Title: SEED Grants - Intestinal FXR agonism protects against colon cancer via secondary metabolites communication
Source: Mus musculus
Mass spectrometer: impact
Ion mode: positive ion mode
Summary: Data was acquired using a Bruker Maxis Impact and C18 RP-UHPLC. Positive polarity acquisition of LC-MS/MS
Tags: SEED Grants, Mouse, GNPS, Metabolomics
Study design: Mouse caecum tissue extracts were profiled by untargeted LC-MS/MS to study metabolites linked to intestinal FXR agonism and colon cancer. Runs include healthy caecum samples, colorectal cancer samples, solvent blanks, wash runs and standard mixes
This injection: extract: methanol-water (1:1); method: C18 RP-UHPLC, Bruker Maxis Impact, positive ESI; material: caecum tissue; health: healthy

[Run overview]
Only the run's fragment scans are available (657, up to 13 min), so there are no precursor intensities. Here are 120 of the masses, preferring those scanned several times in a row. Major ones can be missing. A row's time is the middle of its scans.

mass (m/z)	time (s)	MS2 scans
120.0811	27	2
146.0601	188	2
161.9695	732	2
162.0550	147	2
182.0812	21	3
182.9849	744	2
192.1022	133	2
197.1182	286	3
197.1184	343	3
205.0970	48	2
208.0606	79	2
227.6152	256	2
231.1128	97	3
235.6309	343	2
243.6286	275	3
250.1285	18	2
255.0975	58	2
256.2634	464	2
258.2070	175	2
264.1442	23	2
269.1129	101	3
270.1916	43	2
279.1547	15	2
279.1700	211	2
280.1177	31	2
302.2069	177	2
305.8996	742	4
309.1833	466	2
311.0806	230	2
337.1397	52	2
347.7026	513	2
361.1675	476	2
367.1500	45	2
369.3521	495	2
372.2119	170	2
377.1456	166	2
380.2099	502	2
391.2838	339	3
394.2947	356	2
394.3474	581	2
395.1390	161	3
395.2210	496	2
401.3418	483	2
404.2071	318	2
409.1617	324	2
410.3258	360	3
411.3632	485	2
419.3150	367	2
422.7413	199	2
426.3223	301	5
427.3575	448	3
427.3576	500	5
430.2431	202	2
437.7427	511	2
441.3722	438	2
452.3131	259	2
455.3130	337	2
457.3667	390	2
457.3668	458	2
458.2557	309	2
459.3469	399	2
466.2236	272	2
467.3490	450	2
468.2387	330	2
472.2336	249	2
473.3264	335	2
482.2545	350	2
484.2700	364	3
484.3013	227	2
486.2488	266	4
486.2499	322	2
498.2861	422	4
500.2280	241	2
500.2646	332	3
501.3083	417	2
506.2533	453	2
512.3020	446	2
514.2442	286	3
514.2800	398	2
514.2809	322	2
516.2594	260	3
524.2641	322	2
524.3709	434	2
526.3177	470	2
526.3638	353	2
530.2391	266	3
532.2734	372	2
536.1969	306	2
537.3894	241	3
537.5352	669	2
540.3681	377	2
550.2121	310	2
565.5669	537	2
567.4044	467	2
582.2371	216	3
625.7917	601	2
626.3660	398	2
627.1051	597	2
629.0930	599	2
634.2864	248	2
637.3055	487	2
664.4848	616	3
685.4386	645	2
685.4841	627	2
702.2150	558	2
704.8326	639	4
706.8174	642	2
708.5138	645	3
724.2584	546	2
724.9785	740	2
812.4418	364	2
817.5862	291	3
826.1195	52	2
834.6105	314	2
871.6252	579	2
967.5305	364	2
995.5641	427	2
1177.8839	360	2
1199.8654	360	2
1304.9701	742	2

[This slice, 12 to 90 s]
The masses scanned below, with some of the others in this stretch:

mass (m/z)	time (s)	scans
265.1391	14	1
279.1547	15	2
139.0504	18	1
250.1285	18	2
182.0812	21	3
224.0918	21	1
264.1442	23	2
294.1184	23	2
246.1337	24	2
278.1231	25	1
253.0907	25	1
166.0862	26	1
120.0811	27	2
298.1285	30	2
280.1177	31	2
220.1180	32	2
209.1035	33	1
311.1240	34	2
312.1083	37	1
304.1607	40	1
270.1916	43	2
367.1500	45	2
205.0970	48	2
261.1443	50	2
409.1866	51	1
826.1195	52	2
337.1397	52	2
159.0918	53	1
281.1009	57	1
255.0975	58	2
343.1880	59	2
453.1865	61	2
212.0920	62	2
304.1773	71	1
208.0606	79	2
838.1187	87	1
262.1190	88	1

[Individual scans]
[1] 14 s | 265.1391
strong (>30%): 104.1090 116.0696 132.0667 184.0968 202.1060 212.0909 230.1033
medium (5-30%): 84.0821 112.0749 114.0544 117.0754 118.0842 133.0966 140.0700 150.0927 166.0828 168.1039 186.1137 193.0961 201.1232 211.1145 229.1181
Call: Likely formula C10H20N2O6 ([M+H]+, ion C10H21N2O6+).
Chance of each structure for C10H20N2O6 [M+H]+: NC(CCCNCC(=O)C(O)C(O)CO)C(=O)O (in silico): 0.05; NC(CCCNCC1(O)OCC(O)C1O)C(=O)O: 0.05; not listed: 0.90
Peak assignments: 230.1033 C10H16NO5+ loss of H2O + NH3; 229.1181 C10H17N2O4+ loss of 2 H2O; 212.0909 C10H14NO4+ loss of 2 H2O + NH3; 201.1232 C9H17N2O3+ loss of CH2O2 + H2O; 184.0968 C9H14NO3+; 140.0700 C7H10NO2+; 133.0966 C5H13N2O2+; 116.0696 C5H10NO2+; 114.0544 C5H8NO2+; 112.0749 C6H10NO+

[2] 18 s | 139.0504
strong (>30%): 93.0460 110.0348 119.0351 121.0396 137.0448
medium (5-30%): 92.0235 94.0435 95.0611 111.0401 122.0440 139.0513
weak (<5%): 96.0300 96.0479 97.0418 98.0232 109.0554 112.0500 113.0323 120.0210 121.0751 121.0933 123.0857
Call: The ion is C6H7N2O2+. A better scan would help confirm this.

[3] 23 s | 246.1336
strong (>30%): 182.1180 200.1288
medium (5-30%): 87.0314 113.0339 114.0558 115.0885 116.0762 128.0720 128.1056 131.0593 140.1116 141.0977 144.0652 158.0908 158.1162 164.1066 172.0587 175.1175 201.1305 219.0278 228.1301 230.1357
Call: Likely formula C11H19NO5 ([M+H]+, ion C11H20NO5+). Likely class: Carboxylic acids and derivatives.
Peak assignments: 200.1288 C10H18NO3+ loss of CH2O2; 182.1180 C10H16NO2+ loss of CH2O2 + H2O; 164.1066 C10H14NO+; 144.0652 C6H10NO3+; 114.0558 C5H8NO2+

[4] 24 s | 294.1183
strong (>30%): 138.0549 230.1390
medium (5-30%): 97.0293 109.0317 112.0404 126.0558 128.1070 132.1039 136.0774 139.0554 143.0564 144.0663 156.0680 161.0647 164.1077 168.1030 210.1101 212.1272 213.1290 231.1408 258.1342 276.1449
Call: The ion is C11H20NO8+. A better scan would help confirm this.

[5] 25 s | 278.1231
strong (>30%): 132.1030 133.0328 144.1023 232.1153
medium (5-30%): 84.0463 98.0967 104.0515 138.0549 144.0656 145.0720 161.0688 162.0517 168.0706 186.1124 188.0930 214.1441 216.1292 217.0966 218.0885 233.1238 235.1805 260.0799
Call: Best ion formula, uncertain: C11H20NO7+.

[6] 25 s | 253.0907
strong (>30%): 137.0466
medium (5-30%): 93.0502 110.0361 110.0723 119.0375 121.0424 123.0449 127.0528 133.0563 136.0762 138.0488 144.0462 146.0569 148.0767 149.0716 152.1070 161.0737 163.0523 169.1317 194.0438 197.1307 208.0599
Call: Unassigned.

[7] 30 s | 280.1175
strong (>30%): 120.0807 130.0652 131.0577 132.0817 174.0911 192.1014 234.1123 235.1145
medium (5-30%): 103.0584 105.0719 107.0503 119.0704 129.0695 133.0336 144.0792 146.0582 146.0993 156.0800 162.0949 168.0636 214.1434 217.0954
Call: Likely formula C14H17NO5 ([M+H]+, ion C14H18NO5+). A better scan would help confirm this.
Peak assignments: 234.1123 C13H16NO3+ loss of CH2O2; 192.1014 C11H14NO2+ loss of C3H4O3; 174.0911 C11H12NO+; 156.0800 C11H10N+; 132.0817 C9H10N+; 130.0652 C9H8N+; 129.0695 C10H9+; 120.0807 C8H10N+; 119.0704 C5H11O3+

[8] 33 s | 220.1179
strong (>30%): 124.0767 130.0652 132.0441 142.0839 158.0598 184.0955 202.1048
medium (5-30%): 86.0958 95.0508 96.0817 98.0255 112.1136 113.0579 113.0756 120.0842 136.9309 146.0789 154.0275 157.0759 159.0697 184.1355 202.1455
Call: Best ion formula, uncertain: C9H18NO5+. A better scan would help confirm this.

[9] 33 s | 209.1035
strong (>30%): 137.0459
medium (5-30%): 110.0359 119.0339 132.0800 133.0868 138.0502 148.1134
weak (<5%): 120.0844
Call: Likely formula C9H12N4O2 ([M+H]+, ion C9H13N4O2+). Likely class: Imidazopyrimidines. A better scan would help confirm this.
Peak assignments: 137.0459 C5H5N4O+ loss of C4H8O; 110.0359 C6H6O2+•

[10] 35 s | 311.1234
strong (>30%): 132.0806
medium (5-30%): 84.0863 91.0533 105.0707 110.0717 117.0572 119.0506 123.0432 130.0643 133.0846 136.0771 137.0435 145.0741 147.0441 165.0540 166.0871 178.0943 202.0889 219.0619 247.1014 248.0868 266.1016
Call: Tentatively Glutamyltyrosine, NC(CCC(=O)NC(Cc1ccc(O)cc1)C(=O)O)C(=O)O or a related isomer (C14H18N2O6, [M+H]+).
Chance of each structure for C14H18N2O6 [M+H]+: Glutamyltyrosine, NC(CCC(=O)NC(Cc1ccc(O)cc1)C(=O)O)C(=O)O: 0.24; tyrosylglutamic acid, NC(Cc1ccc(O)cc1)C(=O)NC(CCC(=O)O)C(=O)O: 0.04; alpha-Glutamyl-Tyrosine, NC(CCC(=O)O)C(=O)NC(Cc1ccc(O)cc1)C(=O)O: 0.03; not listed: 0.69
Peak assignments: 266.1016 C13H16NO5+ loss of CH3NO; 219.0619 C7H11N2O6+ loss of C7H8; 166.0871 C9H12NO2+; 165.0540 C9H9O3+; 147.0441 C9H7O2+; 132.0806 C9H10N+; 130.0643 C9H8N+; 123.0432 C7H7O2+; 105.0707 C8H9+; 91.0533 C7H7+

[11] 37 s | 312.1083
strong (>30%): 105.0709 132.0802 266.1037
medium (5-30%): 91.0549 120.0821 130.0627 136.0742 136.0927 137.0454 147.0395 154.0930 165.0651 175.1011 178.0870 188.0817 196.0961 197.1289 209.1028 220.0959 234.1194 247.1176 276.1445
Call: Best ion formula, uncertain: C14H18NO7+. A better scan would help confirm this.
Peak assignments: 220.0959 C12H14NO3+ loss of C2H4O4; 196.0961 C10H14NO3+; 178.0870 C10H12NO2+; 137.0454 C4H9O5+; 132.0802 C9H10N+; 91.0549 C7H7+

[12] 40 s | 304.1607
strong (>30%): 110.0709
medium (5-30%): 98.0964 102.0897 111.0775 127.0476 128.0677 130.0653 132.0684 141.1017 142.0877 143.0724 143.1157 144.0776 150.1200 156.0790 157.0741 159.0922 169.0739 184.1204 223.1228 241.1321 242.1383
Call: Small ions: 159.0922 C10H11N2+, 110.0709 C5H8N3+, 98.0964 C6H12N+.

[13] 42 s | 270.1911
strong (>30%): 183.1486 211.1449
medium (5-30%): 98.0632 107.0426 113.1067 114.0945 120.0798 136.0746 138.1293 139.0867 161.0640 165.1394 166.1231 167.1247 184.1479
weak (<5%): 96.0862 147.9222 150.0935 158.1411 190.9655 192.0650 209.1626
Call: Tentatively cyclo(L-Leu-Arg), CC(C)CC1NC(=O)C(CCCNC(=N)N)NC1=O or a related isomer (C12H23N5O2, [M+H]+). Likely class: Carboxylic acids and derivatives.
Peak assignments: 211.1449 C11H19N2O2+ loss of CH5N3; 183.1486 C10H19N2O+ loss of C2H5N3O; 166.1231 C10H16NO+; 165.1394 C10H17N2+; 139.0867 C7H11N2O+; 113.1067 C6H13N2+

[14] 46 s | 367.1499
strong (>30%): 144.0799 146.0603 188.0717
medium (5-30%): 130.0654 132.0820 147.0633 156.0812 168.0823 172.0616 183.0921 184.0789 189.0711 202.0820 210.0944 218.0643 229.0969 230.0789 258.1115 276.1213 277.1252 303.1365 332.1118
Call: The ion is C17H23N2O7+. A better scan would help confirm this.
Peak assignments: 332.1118 C17H18NO6+ loss of H2O + NH3; 258.1115 C15H16NO3+; 229.0969 C13H13N2O2+; 183.0921 C12H11N2+; 156.0812 C11H10N+; 146.0603 C9H8NO+; 144.0799 C10H10N+; 130.0654 C9H8N+

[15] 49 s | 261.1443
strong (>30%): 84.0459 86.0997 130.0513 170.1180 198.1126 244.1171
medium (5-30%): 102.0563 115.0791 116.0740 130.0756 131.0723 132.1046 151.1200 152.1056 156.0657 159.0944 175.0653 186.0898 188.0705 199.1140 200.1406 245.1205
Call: The ion is C11H21N2O5+.

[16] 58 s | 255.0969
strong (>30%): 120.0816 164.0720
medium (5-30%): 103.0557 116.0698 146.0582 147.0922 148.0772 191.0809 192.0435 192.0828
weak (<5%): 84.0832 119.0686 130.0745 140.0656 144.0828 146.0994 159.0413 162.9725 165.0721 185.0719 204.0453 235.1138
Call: Best ion formula, uncertain: C11H15N2O5+. Another ion of the same compound would help confirm this.
Peak assignments: 191.0809 C10H11N2O2+ loss of CH2O2 + H2O; 147.0922 C9H11N2+; 120.0816 C8H10N+; 116.0698 C5H10NO2+

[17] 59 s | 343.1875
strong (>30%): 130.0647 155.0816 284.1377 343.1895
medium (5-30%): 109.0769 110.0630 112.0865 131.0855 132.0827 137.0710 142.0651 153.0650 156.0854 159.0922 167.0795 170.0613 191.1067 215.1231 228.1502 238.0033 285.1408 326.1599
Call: Likely formula C17H22N6O2 ([M+H]+, ion C17H23N6O2+).
Peak assignments: 343.1895 C17H23N6O2+ (precursor); 326.1599 C17H20N5O2+ loss of NH3; 284.1377 C14H16N6O+•; 228.1502 C14H18N3+; 191.1067 C12H15O2+; 167.0795 C6H9N5O+•; 159.0922 C10H11N2+; 155.0816 C7H11N2O2+; 153.0650 C7H9N2O2+; 142.0651 C10H8N+; 137.0710 C7H9N2O+; 131.0855 C10H11+; 130.0647 C9H8N+; 112.0865 C5H10N3+; 109.0769 C6H9N2+

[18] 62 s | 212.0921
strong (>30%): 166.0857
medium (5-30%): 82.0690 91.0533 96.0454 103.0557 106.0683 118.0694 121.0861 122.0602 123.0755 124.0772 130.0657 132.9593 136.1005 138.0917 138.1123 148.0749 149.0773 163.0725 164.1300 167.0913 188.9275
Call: Best ion formula, uncertain: C10H14NO4+.
Peak assignments: 166.0857 C9H12NO2+ loss of CH2O2; 148.0749 C9H10NO+ loss of CH2O2 + H2O; 138.0917 C8H12NO+ loss of C2H2O3; 130.0657 C9H8N+; 122.0602 C7H8NO+ loss of C3H6O3; 91.0533 C7H7+

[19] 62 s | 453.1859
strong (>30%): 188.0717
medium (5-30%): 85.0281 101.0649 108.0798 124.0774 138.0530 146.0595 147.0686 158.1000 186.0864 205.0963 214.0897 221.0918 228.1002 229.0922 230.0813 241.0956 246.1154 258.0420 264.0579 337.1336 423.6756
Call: Small ions: 85.0281 C4H5O2+.

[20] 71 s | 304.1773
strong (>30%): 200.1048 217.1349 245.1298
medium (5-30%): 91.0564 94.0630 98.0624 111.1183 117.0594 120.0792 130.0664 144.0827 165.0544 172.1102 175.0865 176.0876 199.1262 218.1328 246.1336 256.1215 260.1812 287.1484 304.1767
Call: Best ion formula, uncertain: C15H22N5O2+. A better scan would help confirm this.

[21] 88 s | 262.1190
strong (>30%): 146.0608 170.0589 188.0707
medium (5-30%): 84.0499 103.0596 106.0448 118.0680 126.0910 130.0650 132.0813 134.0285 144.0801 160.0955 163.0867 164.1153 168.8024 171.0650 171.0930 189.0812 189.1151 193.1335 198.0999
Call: [M+H]+ of C13H15N3O3; probably Glycyl-tryptophan, NCC(=O)NC(Cc1c[nH]c2ccccc12)C(=O)O or a near isomer. Likely class: Carboxylic acids and derivatives.
Peak assignments: 188.0707 C11H10NO2+ loss of C2H6N2O; 163.0867 C9H11N2O+ loss of C4H5NO2; 146.0608 C9H8NO+; 144.0801 C10H10N+; 132.0813 C9H10N+; 130.0650 C9H8N+; 126.0910 C7H12NO+

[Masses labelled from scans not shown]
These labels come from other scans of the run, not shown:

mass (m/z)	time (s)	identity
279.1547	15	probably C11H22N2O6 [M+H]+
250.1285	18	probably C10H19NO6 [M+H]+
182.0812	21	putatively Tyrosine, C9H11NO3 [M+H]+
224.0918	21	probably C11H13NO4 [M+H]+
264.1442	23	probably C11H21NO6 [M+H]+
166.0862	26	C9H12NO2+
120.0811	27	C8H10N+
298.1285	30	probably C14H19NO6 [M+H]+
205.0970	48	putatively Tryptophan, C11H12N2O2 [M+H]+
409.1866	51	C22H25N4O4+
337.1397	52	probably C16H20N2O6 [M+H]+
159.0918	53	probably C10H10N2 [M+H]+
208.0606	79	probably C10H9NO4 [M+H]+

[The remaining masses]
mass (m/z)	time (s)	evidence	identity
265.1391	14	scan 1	probably C10H20N2O6 [M+H]+
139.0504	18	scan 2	probably C6H7N2O2+
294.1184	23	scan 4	probably C11H20NO8+
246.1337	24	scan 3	probably C11H19NO5 [M+H]+
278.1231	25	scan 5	tentatively C11H20NO7+
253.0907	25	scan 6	unassigned
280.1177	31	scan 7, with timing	probably [M+H-H2O]+ of the molecule that gives 298.1285 (C14H19NO6)
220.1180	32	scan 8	tentatively C9H18NO5+
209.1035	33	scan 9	probably C9H12N4O2 [M+H]+
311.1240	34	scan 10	tentatively Glutamyltyrosine or an isomer, C14H18N2O6 [M+H]+
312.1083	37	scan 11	tentatively C14H18NO7+
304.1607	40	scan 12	unassigned
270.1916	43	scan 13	tentatively cyclo(L-Leu-Arg) or an isomer, C12H23N5O2 [M+H]+
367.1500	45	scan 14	probably C17H23N2O7+
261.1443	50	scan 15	probably C11H21N2O5+
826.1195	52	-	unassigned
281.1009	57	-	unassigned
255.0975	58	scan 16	tentatively C11H15N2O5+
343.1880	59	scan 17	probably C17H22N6O2 [M+H]+
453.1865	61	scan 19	unassigned
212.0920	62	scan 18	tentatively C10H14NO4+
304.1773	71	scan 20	tentatively C15H22N5O2+
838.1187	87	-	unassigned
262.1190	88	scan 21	likely Glycyl-tryptophan or an isomer, C13H15N3O3 [M+H]+

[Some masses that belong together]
- At 30 s, 2 masses probably come from one molecule, C14H19NO6: 298.1285 [M+H]+ and 280.1177 [M+H-H2O]+.